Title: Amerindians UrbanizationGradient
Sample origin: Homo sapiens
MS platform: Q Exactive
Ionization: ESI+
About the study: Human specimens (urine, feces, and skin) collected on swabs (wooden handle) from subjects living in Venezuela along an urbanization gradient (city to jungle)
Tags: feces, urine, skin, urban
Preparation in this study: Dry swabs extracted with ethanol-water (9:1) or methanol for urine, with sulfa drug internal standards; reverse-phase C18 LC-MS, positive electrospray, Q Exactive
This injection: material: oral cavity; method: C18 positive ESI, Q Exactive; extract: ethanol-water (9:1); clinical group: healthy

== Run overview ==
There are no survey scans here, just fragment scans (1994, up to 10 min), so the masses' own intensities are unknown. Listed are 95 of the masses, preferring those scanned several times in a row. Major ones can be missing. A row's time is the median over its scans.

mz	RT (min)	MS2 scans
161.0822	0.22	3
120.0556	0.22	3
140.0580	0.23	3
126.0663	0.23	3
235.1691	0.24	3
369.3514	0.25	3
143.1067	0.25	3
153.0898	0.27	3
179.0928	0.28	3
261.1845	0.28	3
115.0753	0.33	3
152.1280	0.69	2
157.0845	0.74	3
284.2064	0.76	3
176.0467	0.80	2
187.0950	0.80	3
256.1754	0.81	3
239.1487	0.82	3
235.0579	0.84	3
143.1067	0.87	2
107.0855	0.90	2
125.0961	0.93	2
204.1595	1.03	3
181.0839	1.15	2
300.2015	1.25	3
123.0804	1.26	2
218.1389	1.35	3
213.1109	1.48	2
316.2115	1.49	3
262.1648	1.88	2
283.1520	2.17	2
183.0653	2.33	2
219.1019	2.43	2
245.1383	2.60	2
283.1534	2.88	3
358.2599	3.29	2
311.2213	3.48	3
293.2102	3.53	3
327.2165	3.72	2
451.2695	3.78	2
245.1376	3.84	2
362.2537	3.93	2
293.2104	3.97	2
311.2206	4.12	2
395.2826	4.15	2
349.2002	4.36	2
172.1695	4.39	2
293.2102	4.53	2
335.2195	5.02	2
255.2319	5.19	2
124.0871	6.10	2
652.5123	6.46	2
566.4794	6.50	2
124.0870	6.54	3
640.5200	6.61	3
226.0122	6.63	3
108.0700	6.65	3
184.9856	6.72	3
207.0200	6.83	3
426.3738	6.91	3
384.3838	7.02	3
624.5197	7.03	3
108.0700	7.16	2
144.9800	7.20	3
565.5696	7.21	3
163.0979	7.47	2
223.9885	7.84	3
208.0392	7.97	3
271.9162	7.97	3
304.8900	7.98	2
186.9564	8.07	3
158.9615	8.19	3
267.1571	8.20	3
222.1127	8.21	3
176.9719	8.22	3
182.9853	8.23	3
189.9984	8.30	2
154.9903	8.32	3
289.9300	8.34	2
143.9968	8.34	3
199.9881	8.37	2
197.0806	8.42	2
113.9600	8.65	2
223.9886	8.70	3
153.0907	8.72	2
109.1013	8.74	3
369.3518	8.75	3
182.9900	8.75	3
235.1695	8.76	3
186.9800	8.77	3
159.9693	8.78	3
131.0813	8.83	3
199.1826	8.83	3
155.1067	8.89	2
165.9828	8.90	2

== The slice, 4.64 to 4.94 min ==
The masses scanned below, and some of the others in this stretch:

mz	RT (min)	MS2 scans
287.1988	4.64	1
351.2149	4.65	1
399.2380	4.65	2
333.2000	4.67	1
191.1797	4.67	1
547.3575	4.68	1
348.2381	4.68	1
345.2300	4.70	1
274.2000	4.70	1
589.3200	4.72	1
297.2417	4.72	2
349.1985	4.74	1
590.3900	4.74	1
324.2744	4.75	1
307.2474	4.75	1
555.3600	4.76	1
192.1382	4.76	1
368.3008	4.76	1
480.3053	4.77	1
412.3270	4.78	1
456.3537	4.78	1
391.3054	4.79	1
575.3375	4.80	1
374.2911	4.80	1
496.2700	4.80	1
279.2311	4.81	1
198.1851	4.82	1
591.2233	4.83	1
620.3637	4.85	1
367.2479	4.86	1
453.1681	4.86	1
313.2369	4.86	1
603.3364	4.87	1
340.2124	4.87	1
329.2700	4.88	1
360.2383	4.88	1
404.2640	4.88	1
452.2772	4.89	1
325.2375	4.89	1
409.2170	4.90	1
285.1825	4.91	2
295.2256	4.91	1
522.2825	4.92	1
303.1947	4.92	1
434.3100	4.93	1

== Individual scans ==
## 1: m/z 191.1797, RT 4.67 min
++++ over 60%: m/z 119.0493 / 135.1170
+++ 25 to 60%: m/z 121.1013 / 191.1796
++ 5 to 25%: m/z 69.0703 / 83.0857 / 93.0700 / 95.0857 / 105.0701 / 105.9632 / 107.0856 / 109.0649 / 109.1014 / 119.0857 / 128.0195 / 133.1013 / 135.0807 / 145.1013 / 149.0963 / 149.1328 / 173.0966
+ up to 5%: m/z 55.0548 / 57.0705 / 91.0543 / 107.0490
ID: Composition C14H23+; not identified further. (p = 1.00).
Peak assignments: 55.0548: C4H7+ (C10H16 lost); 57.0705: C4H9+ (C10H14 lost); 69.0703: C5H9+ (C9H14 lost); 83.0857: C6H11+ (C8H12 lost); 91.0543: C7H7+ (C7H16 lost); 93.0700: C7H9+ (C7H14 lost); 95.0857: C7H11+ (C7H12 lost); 105.0701: C8H9+ (C6H14 lost); 107.0856: C8H11+ (C6H12 lost); 109.1014: C8H13+ (C6H10 lost); 119.0857: C9H11+ (C5H12 lost); 135.1170: C10H15+ (C4H8 lost); 149.1328: C11H17+ (C3H6 lost); 191.1796: C14H23+ (precursor)

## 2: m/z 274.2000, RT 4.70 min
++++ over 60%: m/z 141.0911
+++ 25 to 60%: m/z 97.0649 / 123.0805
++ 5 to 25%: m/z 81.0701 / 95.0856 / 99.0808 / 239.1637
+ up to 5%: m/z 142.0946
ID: C14H28NO4+; most likely C14H24O4 as [M+NH4]+. No structure assigned. (p = 0.99).
Peak assignments: 81.0701: C6H9+ (C8H19NO4 lost); 95.0856: C7H11+ (C7H17NO4 lost); 97.0649: C6H9O+ (C8H19NO3 lost); 99.0808: C6H11O+ (C8H17NO3 lost); 123.0805: C8H11O+; 141.0911: C8H13O2+ (C6H15NO2 lost); 239.1637: C14H23O3+ (H2O + NH3 lost)

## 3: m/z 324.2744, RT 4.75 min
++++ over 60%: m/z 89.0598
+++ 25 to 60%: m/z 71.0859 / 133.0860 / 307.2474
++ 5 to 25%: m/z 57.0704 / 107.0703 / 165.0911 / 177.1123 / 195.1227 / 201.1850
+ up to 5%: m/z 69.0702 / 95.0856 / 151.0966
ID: [M+NH4]+ of C16H34O5; best candidate, uncertain: CCCCCCCCOCCOCCOCCOCCO. (p = 0.64). Likely class: Organooxygen compounds.
Possible structures for C16H34O5 [M+NH4]+ (probability): 0.64 CCCCCCCCOCCOCCOCCOCCO; 0.36 other
Peak assignments: 57.0704: C4H9+; 69.0702: C5H9+; 71.0859: C5H11+; 89.0598: C4H9O2+; 95.0856: C7H11+; 107.0703: C4H11O3+; 151.0966: C6H15O4+ (C10H23NO lost); 177.1123: C8H17O4+; 195.1227: C8H19O5+ (C8H19N lost); 307.2474: C16H35O5+ (NH3 lost)

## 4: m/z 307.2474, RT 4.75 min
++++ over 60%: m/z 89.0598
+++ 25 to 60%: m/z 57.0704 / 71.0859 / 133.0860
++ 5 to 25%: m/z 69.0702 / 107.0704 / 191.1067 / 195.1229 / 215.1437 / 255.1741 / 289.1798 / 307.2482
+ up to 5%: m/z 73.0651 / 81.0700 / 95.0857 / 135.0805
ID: Elutes with scan 3, and together they fit one molecule, C16H34O5, as [M+NH4]+ there and [M+H]+ here. That would make the ion C16H35O5+.
Peak assignments: 57.0704: C4H9+; 69.0702: C5H9+; 71.0859: C5H11+; 73.0651: C4H9O+; 81.0700: C6H9+; 89.0598: C4H9O2+; 95.0857: C7H11+; 107.0704: C4H11O3+; 135.0805: C9H11O+; 195.1229: C8H19O5+ (C8H16 lost); 307.2482: C16H35O5+ (precursor)

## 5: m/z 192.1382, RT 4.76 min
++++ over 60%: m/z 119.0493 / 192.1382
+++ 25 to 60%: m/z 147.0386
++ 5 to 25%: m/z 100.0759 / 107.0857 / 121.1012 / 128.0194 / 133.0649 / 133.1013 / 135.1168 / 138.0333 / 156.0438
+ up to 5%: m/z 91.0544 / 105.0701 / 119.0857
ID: Composition C12H18NO+; not identified further. (p = 0.99).
Peak assignments: 91.0544: C7H7+ (C5H11NO lost); 100.0759: C5H10NO+ (C7H8 lost); 105.0701: C8H9+ (C4H9NO lost); 107.0857: C8H11+ (C4H7NO lost); 119.0493: C8H7O+ (C4H11N lost); 119.0857: C9H11+ (C3H7NO lost); 133.0649: C9H9O+ (C3H9N lost); 135.1168: C10H15+ (C2H3NO lost); 192.1382: C12H18NO+ (precursor)

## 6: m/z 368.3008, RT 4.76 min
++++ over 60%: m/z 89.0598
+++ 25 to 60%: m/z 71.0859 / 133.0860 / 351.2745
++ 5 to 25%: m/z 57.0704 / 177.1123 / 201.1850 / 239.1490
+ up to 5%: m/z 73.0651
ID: C18H42NO6+; most likely C18H38O6 as [M+NH4]+. No structure assigned. (p = 1.00). Likely class: Organooxygen compounds.
Possible structures for C18H38O6 [M+NH4]+ (probability): 0.29 3,6,9,12,15-Pentaoxatricosan-1-ol, CCCCCCCCOCCOCCOCCOCCOCCO; 0.11 CCC(C)CCCCOCCOCCOCCOCCOCCO; 0.60 other
Peak assignments: 57.0704: C4H9+; 71.0859: C5H11+; 73.0651: C4H9O+; 89.0598: C4H9O2+; 177.1123: C8H17O4+; 201.1850: C12H25O2+; 239.1490: C10H23O6+ (C8H19N lost); 351.2745: C18H39O6+ (NH3 lost)

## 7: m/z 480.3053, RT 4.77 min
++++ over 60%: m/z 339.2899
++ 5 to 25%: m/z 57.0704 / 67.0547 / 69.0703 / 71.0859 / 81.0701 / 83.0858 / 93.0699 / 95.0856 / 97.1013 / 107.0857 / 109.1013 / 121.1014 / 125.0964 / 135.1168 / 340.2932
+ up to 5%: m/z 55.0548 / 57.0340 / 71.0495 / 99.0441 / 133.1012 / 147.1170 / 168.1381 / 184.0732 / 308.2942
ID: Composition C23H47NO7P+; not identified further. (p = 1.00).
Peak assignments: 55.0548: C4H7+; 57.0340: C3H5O+; 57.0704: C4H9+; 67.0547: C5H7+; 69.0703: C5H9+; 71.0495: C4H7O+; 71.0859: C5H11+; 81.0701: C6H9+; 83.0858: C6H11+; 93.0699: C7H9+; 95.0856: C7H11+; 97.1013: C7H13+; 99.0441: C5H7O2+; 107.0857: C8H11+; 109.1013: C8H13+; 125.0964: C8H13O+; 135.1168: C10H15+; 147.1170: C11H15+; 168.1381: C10H18NO+; 184.0732: C5H15NO4P+; 308.2942: C20H38NO+ (C3H9O6P lost); 339.2899: C21H39O3+ (C2H8NO4P lost)

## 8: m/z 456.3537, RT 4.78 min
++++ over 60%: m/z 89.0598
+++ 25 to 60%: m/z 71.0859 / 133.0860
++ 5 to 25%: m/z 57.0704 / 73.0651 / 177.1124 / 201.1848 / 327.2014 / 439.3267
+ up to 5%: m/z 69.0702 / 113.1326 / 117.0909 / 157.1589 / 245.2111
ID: C22H50NO8+; most likely C22H46O8 as [M+NH4]+. No structure assigned. (p = 1.00). Likely class: Organooxygen compounds.
Possible structures for C22H46O8 [M+NH4]+ (probability): 0.37 CCCCCCCCOCCOCCOCCOCCOCCOCCOCCO; 0.06 CCCCC(CC)COCCOCCOCCOCCOCCOCCOCCO; 0.57 other
Peak assignments: 57.0704: C4H9+; 69.0702: C5H9+; 71.0859: C5H11+; 73.0651: C4H9O+; 89.0598: C4H9O2+; 113.1326: C8H17+; 117.0909: C6H13O2+; 157.1589: C10H21O+; 177.1124: C8H17O4+; 201.1848: C12H25O2+; 245.2111: C14H29O3+; 327.2014: C14H31O8+ (C8H19N lost); 439.3267: C22H47O8+ (NH3 lost)

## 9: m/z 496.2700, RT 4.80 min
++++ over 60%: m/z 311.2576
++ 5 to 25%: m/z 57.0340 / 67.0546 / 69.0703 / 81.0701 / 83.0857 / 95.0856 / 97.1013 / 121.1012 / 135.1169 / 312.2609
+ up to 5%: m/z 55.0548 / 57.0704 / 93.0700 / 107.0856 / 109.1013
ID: Composition C22H43NO9P+; not identified further. (p = 1.00). Likely class: Glycerophospholipids.
Peak assignments: 55.0548: C4H7+; 57.0340: C3H5O+; 57.0704: C4H9+; 67.0546: C5H7+; 69.0703: C5H9+; 81.0701: C6H9+; 83.0857: C6H11+; 93.0700: C7H9+; 95.0856: C7H11+; 97.1013: C7H13+; 107.0856: C8H11+; 109.1013: C8H13+; 135.1169: C10H15+; 311.2576: C19H35O3+ (C3H8NO6P lost)

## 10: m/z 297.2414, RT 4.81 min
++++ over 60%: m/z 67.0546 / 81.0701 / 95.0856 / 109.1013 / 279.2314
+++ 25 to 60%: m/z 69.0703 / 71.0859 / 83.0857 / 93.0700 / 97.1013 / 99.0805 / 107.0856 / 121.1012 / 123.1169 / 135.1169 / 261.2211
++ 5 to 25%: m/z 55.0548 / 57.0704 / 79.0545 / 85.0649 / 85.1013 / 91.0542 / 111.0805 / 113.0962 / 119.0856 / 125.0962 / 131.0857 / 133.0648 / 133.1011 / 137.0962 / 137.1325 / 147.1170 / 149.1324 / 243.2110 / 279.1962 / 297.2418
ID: Composition C18H33O3+; not identified further. (p = 1.00).
Peak assignments: 55.0548: C4H7+; 57.0704: C4H9+; 67.0546: C5H7+; 69.0703: C5H9+; 71.0859: C5H11+; 79.0545: C6H7+; 81.0701: C6H9+; 83.0857: C6H11+; 85.0649: C5H9O+; 85.1013: C6H13+; 91.0542: C7H7+; 93.0700: C7H9+; 95.0856: C7H11+; 97.1013: C7H13+; 99.0805: C6H11O+ (C12H22O2 lost); 107.0856: C8H11+ (C10H22O3 lost); 109.1013: C8H13+ (C10H20O3 lost); 111.0805: C7H11O+ (C11H22O2 lost); 113.0962: C7H13O+ (C11H20O2 lost); 119.0856: C9H11+; 123.1169: C9H15+ (C9H18O3 lost); 125.0962: C8H13O+ (C10H20O2 lost); 131.0857: C10H11+; 133.0648: C9H9O+; 135.1169: C10H15+ (C8H18O3 lost); 137.0962: C9H13O+ (C9H20O2 lost); 137.1325: C10H17+ (C8H16O3 lost); 147.1170: C11H15+; 149.1324: C11H17+ (C7H16O3 lost); 243.2110: C18H27+ (3 H2O lost); 261.2211: C18H29O+ (2 H2O lost); 279.2314: C18H31O2+ (H2O lost); 297.2418: C18H33O3+ (precursor)

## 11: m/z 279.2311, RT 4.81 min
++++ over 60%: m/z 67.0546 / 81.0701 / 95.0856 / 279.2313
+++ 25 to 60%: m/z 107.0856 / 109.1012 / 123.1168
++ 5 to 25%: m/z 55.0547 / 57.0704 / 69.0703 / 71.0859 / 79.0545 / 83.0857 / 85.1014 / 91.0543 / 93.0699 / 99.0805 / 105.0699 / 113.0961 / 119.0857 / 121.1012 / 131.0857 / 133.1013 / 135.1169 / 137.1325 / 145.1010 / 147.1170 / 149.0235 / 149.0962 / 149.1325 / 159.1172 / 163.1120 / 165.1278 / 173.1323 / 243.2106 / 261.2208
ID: Composition C18H31O2+; not identified further. (p = 1.00). Likely class: Fatty Acyls.
Peak assignments: 55.0547: C4H7+; 57.0704: C4H9+; 67.0546: C5H7+; 69.0703: C5H9+; 71.0859: C5H11+; 79.0545: C6H7+; 81.0701: C6H9+ (C12H22O2 lost); 83.0857: C6H11+ (C12H20O2 lost); 85.1014: C6H13+ (C12H18O2 lost); 91.0543: C7H7+ (C11H24O2 lost); 93.0699: C7H9+ (C11H22O2 lost); 95.0856: C7H11+ (C11H20O2 lost); 99.0805: C6H11O+ (C12H20O lost); 105.0699: C8H9+ (C10H22O2 lost); 107.0856: C8H11+ (C10H20O2 lost); 109.1012: C8H13+ (C10H18O2 lost); 113.0961: C7H13O+ (C11H18O lost); 119.0857: C9H11+ (C9H20O2 lost); 123.1168: C9H15+ (C9H16O2 lost); 131.0857: C10H11+; 135.1169: C10H15+ (C8H16O2 lost); 137.1325: C10H17+ (C8H14O2 lost); 145.1010: C11H13+; 147.1170: C11H15+ (C7H16O2 lost); 149.0962: C10H13O+ (C8H18O lost); 149.1325: C11H17+ (C7H14O2 lost); 163.1120: C11H15O+ (C7H16O lost); 165.1278: C11H17O+ (C7H14O lost); 243.2106: C18H27+ (2 H2O lost); 261.2208: C18H29O+ (H2O lost); 279.2313: C18H31O2+ (precursor)

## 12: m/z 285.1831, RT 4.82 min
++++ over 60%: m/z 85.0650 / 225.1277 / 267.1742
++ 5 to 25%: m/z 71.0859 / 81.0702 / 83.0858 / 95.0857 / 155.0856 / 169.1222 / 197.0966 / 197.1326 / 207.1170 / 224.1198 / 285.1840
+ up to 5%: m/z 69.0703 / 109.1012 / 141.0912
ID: Best ion formula, uncertain: C19H25O2+. (p = 0.79).
Peak assignments: 69.0703: C5H9+; 71.0859: C5H11+; 81.0702: C6H9+; 83.0858: C6H11+; 85.0650: C5H9O+; 95.0857: C7H11+ (C12H14O2 lost); 109.1012: C8H13+ (C11H12O2 lost); 141.0912: C8H13O2+ (C11H12 lost); 155.0856: C12H11+ (C7H14O2 lost); 169.1222: C10H17O2+ (C9H8 lost); 197.0966: C14H13O+ (C5H12O lost); 197.1326: C15H17+ (C4H8O2 lost); 207.1170: C16H15+; 225.1277: C16H17O+ (C3H8O lost); 267.1742: C19H23O+ (H2O lost); 285.1840: C19H25O2+ (precursor)

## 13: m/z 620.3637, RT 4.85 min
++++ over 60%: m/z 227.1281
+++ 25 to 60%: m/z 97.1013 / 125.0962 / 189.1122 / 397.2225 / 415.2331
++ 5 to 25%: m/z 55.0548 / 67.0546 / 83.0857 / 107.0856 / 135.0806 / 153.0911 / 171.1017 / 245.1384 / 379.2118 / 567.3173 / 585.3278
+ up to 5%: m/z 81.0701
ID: Best ion formula, uncertain: C30H54NO12+.
Peak assignments: 55.0548: C4H7+; 67.0546: C5H7+; 81.0701: C6H9+; 83.0857: C6H11+; 97.1013: C7H13+; 107.0856: C8H11+; 125.0962: C8H13O+; 135.0806: C9H11O+; 153.0911: C9H13O2+; 171.1017: C9H15O3+; 189.1122: C9H17O4+; 227.1281: C12H19O4+; 245.1384: C12H21O5+; 397.2225: C21H33O7+; 415.2331: C21H35O8+; 567.3173: C30H47O10+ (2 H2O + NH3 lost); 585.3278: C30H49O11+ (H2O + NH3 lost)

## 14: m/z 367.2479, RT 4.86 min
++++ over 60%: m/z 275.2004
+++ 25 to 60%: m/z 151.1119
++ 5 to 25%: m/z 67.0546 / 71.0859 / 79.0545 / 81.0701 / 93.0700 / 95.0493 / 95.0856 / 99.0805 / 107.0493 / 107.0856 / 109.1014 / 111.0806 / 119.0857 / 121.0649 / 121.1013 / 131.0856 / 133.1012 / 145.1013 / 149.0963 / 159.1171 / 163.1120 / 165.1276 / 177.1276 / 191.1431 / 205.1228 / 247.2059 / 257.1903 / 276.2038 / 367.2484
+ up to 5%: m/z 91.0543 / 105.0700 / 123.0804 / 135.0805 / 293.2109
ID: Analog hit: FA 18:2;O3 | [M+H-H2O]+ | delta +56.0262 | +C3H4O. Ion formula C21H35O5+. Treat the relationship as a lead only.
Peak assignments: 67.0546: C5H7+; 79.0545: C6H7+; 81.0701: C6H9+; 91.0543: C7H7+; 93.0700: C7H9+; 95.0493: C6H7O+; 95.0856: C7H11+; 105.0700: C8H9+; 107.0856: C8H11+; 109.1014: C8H13+; 111.0806: C7H11O+; 119.0857: C9H11+; 123.0804: C8H11O+; 131.0856: C10H11+; 135.0805: C9H11O+; 145.1013: C11H13+; 149.0963: C10H13O+; 151.1119: C10H15O+; 159.1171: C12H15+; 163.1120: C11H15O+; 165.1276: C11H17O+; 177.1276: C12H17O+ (C9H18O4 lost); 191.1431: C13H19O+ (C8H16O4 lost); 205.1228: C13H17O2+ (C8H18O3 lost); 257.1903: C18H25O+; 275.2004: C18H27O2+ (C3H8O3 lost); 293.2109: C18H29O3+ (C3H6O2 lost); 367.2484: C21H35O5+ (precursor)

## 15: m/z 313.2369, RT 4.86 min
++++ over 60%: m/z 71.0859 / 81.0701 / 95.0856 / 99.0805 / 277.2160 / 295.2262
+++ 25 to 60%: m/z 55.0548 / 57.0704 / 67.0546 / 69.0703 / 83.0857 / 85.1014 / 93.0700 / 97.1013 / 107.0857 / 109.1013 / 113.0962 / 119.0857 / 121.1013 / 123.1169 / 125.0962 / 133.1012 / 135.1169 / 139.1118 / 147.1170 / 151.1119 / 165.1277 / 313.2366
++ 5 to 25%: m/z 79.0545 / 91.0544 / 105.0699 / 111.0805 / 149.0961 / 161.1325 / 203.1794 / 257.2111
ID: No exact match. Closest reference: FA 18:2;O ([M+H-H2O]+ 279.2319), shifted by +34.0055 (+H2O2). Ion formula C18H33O4+. Suggests two hydroxyls across a double bond. Treat the relationship as a lead only.
Peak assignments: 55.0548: C4H7+; 57.0704: C4H9+; 67.0546: C5H7+; 69.0703: C5H9+; 71.0859: C5H11+; 79.0545: C6H7+; 81.0701: C6H9+; 83.0857: C6H11+; 91.0544: C7H7+; 93.0700: C7H9+; 95.0856: C7H11+; 97.1013: C7H13+; 99.0805: C6H11O+; 105.0699: C8H9+; 107.0857: C8H11+; 109.1013: C8H13+; 111.0805: C7H11O+; 119.0857: C9H11+; 123.1169: C9H15+ (C9H18O4 lost); 135.1169: C10H15+ (C8H18O4 lost); 139.1118: C9H15O+ (C9H18O3 lost); 147.1170: C11H15+; 149.0961: C10H13O+; 161.1325: C12H17+; 165.1277: C11H17O+ (C7H16O3 lost); 277.2160: C18H29O2+ (2 H2O lost); 295.2262: C18H31O3+ (H2O lost); 313.2366: C18H33O4+ (precursor)

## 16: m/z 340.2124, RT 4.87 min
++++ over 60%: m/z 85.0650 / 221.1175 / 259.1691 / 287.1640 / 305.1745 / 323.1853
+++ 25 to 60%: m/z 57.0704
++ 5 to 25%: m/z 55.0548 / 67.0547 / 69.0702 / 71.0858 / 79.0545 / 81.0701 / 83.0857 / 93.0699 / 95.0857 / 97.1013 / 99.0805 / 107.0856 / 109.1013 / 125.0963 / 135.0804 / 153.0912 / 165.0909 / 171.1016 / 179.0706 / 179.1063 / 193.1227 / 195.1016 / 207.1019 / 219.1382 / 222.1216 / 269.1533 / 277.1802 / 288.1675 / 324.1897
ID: C18H30NO5+; most likely C18H26O5 as [M+NH4]+. No structure assigned. (p = 0.98).
Peak assignments: 55.0548: C4H7+; 57.0704: C4H9+; 67.0547: C5H7+; 69.0702: C5H9+; 71.0858: C5H11+; 79.0545: C6H7+; 81.0701: C6H9+; 83.0857: C6H11+; 85.0650: C5H9O+; 93.0699: C7H9+; 95.0857: C7H11+; 97.1013: C7H13+; 99.0805: C6H11O+; 107.0856: C8H11+; 109.1013: C8H13+; 125.0963: C8H13O+; 135.0804: C9H11O+; 153.0912: C9H13O2+ (C9H17NO3 lost); 165.0909: C10H13O2+ (C8H17NO3 lost); 171.1016: C9H15O3+ (C9H15NO2 lost); 179.0706: C10H11O3+ (C8H19NO2 lost); 179.1063: C11H15O2+ (C7H15NO3 lost); 193.1227: C12H17O2+ (C6H13NO3 lost); 195.1016: C11H15O3+ (C7H15NO2 lost); 207.1019: C12H15O3+ (C6H15NO2 lost); 219.1382: C14H19O2+ (C4H11NO3 lost); 221.1175: C13H17O3+ (C5H13NO2 lost); 259.1691: C17H23O2+; 269.1533: C18H21O2+; 277.1802: C17H25O3+ (CH5NO2 lost); 287.1640: C18H23O3+ (2 H2O + NH3 lost); 305.1745: C18H25O4+ (H2O + NH3 lost); 323.1853: C18H27O5+ (NH3 lost)

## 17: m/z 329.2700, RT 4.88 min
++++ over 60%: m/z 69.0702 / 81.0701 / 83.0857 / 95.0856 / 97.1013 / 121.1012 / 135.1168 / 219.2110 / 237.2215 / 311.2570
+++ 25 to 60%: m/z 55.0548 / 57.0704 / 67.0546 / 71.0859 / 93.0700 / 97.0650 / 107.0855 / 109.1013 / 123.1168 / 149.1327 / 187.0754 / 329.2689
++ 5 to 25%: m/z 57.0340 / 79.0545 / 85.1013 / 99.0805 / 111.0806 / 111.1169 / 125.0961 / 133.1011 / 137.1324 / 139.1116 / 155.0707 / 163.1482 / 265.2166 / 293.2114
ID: Lipid MG 16:1 (C19H36O4, [M+H]+); chains and positions are not fixed. (p = 0.97).
Peak assignments: 55.0548: C4H7+; 57.0340: C3H5O+; 57.0704: C4H9+; 67.0546: C5H7+; 69.0702: C5H9+; 71.0859: C5H11+; 79.0545: C6H7+; 81.0701: C6H9+; 83.0857: C6H11+; 85.1013: C6H13+; 93.0700: C7H9+; 95.0856: C7H11+; 97.0650: C6H9O+; 97.1013: C7H13+; 99.0805: C6H11O+; 107.0855: C8H11+; 109.1013: C8H13+; 111.0806: C7H11O+; 111.1169: C8H15+; 123.1168: C9H15+; 125.0961: C8H13O+; 135.1168: C10H15+; 137.1324: C10H17+ (C9H20O4 lost); 139.1116: C9H15O+ (C10H22O3 lost); 149.1327: C11H17+; 155.0707: C8H11O3+; 163.1482: C12H19+; 219.2110: C16H27+; 237.2215: C16H29O+ (C3H8O3 lost); 265.2166: C17H29O2+; 311.2570: C19H35O3+ (H2O lost); 329.2689: C19H37O4+ (precursor)

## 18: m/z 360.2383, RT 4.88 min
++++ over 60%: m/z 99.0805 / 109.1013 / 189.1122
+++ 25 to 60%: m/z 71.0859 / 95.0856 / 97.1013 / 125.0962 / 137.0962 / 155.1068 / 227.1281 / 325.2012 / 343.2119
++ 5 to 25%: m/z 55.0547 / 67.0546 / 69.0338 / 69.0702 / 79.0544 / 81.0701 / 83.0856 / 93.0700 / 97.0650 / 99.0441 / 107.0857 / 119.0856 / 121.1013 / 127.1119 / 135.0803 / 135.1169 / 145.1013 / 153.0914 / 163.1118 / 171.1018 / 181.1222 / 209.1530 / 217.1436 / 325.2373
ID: C18H34NO6+; most likely C18H30O6 as [M+NH4]+. No structure assigned. (p = 0.94).
Peak assignments: 55.0547: C4H7+; 67.0546: C5H7+; 69.0338: C4H5O+; 69.0702: C5H9+; 71.0859: C5H11+; 79.0544: C6H7+; 81.0701: C6H9+; 83.0856: C6H11+; 93.0700: C7H9+; 95.0856: C7H11+; 97.0650: C6H9O+; 97.1013: C7H13+; 99.0441: C5H7O2+; 99.0805: C6H11O+; 107.0857: C8H11+; 109.1013: C8H13+; 119.0856: C9H11+; 125.0962: C8H13O+; 127.1119: C8H15O+; 135.0803: C9H11O+; 135.1169: C10H15+; 137.0962: C9H13O+; 145.1013: C11H13+; 153.0914: C9H13O2+; 155.1068: C9H15O2+; 163.1118: C11H15O+; 171.1018: C9H15O3+ (C9H19NO3 lost); 181.1222: C11H17O2+ (C7H17NO4 lost); 189.1122: C9H17O4+ (C9H17NO2 lost); 209.1530: C13H21O2+ (C5H13NO4 lost); 217.1436: C11H21O4+ (C7H13NO2 lost); 227.1281: C12H19O4+ (C6H15NO2 lost); 325.2012: C18H29O5+ (H2O + NH3 lost); 343.2119: C18H31O6+ (NH3 lost)

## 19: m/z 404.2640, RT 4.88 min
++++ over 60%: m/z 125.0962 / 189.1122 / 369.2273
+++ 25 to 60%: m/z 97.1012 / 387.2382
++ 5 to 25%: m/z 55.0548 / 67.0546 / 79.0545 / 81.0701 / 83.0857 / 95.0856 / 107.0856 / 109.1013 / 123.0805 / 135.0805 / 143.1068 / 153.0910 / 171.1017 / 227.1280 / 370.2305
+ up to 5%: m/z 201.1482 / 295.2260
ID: C20H38NO7+; most likely C20H34O7 as [M+NH4]+. No structure assigned. (p = 0.96).
Peak assignments: 55.0548: C4H7+; 67.0546: C5H7+; 79.0545: C6H7+; 81.0701: C6H9+; 83.0857: C6H11+; 95.0856: C7H11+; 97.1012: C7H13+; 107.0856: C8H11+; 109.1013: C8H13+; 123.0805: C8H11O+; 125.0962: C8H13O+; 135.0805: C9H11O+; 143.1068: C8H15O2+; 153.0910: C9H13O2+; 171.1017: C9H15O3+; 189.1122: C9H17O4+; 201.1482: C11H21O3+; 227.1280: C12H19O4+ (C8H19NO3 lost); 295.2260: C18H31O3+ (C2H7NO4 lost); 369.2273: C20H33O6+ (H2O + NH3 lost); 387.2382: C20H35O7+ (NH3 lost)

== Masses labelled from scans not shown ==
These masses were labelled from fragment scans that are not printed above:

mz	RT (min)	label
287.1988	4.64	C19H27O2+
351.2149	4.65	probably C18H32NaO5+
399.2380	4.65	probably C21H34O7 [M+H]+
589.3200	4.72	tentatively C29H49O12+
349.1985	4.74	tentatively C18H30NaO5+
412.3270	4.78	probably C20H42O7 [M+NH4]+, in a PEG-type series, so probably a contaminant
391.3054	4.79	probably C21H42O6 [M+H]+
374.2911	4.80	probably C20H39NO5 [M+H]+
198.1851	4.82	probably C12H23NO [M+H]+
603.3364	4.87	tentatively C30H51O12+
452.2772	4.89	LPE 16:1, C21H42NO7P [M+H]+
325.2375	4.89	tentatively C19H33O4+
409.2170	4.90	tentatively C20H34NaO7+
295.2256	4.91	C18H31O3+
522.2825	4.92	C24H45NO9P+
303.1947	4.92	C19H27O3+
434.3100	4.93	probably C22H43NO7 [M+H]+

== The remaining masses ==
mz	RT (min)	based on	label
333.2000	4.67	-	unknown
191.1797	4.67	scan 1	C14H23+
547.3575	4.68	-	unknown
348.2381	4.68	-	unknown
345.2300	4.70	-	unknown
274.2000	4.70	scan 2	probably C14H24O4 [M+NH4]+
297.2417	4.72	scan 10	C18H33O3+
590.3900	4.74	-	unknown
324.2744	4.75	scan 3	tentatively CCCCCCCCOCCOCCOCCOCCO, C16H34O5 [M+NH4]+, usually a lab contaminant
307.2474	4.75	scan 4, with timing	probably [M+H]+ of the molecule that gives 324.2744 (tentatively CCCCCCCCOCCOCCOCCOCCO), usually a lab contaminant
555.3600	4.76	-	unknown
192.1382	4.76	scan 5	C12H18NO+
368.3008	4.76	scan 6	probably C18H38O6 [M+NH4]+, in a PEG-type series, so probably a contaminant
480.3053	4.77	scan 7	C23H47NO7P+
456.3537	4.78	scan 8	probably C22H46O8 [M+NH4]+, in a PEG-type series, so probably a contaminant
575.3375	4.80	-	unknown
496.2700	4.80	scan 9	C22H43NO9P+
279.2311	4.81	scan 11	C18H31O2+
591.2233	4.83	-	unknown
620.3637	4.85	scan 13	tentatively C30H54NO12+
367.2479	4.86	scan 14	C21H35O5+
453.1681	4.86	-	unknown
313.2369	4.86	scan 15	C18H33O4+
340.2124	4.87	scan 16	probably C18H26O5 [M+NH4]+
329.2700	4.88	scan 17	MG 16:1, C19H36O4 [M+H]+
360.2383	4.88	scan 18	probably C18H30O6 [M+NH4]+
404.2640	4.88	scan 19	probably C20H34O7 [M+NH4]+
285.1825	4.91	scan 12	tentatively C19H25O2+

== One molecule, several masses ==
- At 4.75 min, 2 masses probably come from one molecule, tentatively CCCCCCCCOCCOCCOCCOCCO (C16H34O5), usually a lab contaminant: 324.2744 [M+NH4]+ and 307.2474 [M+H]+.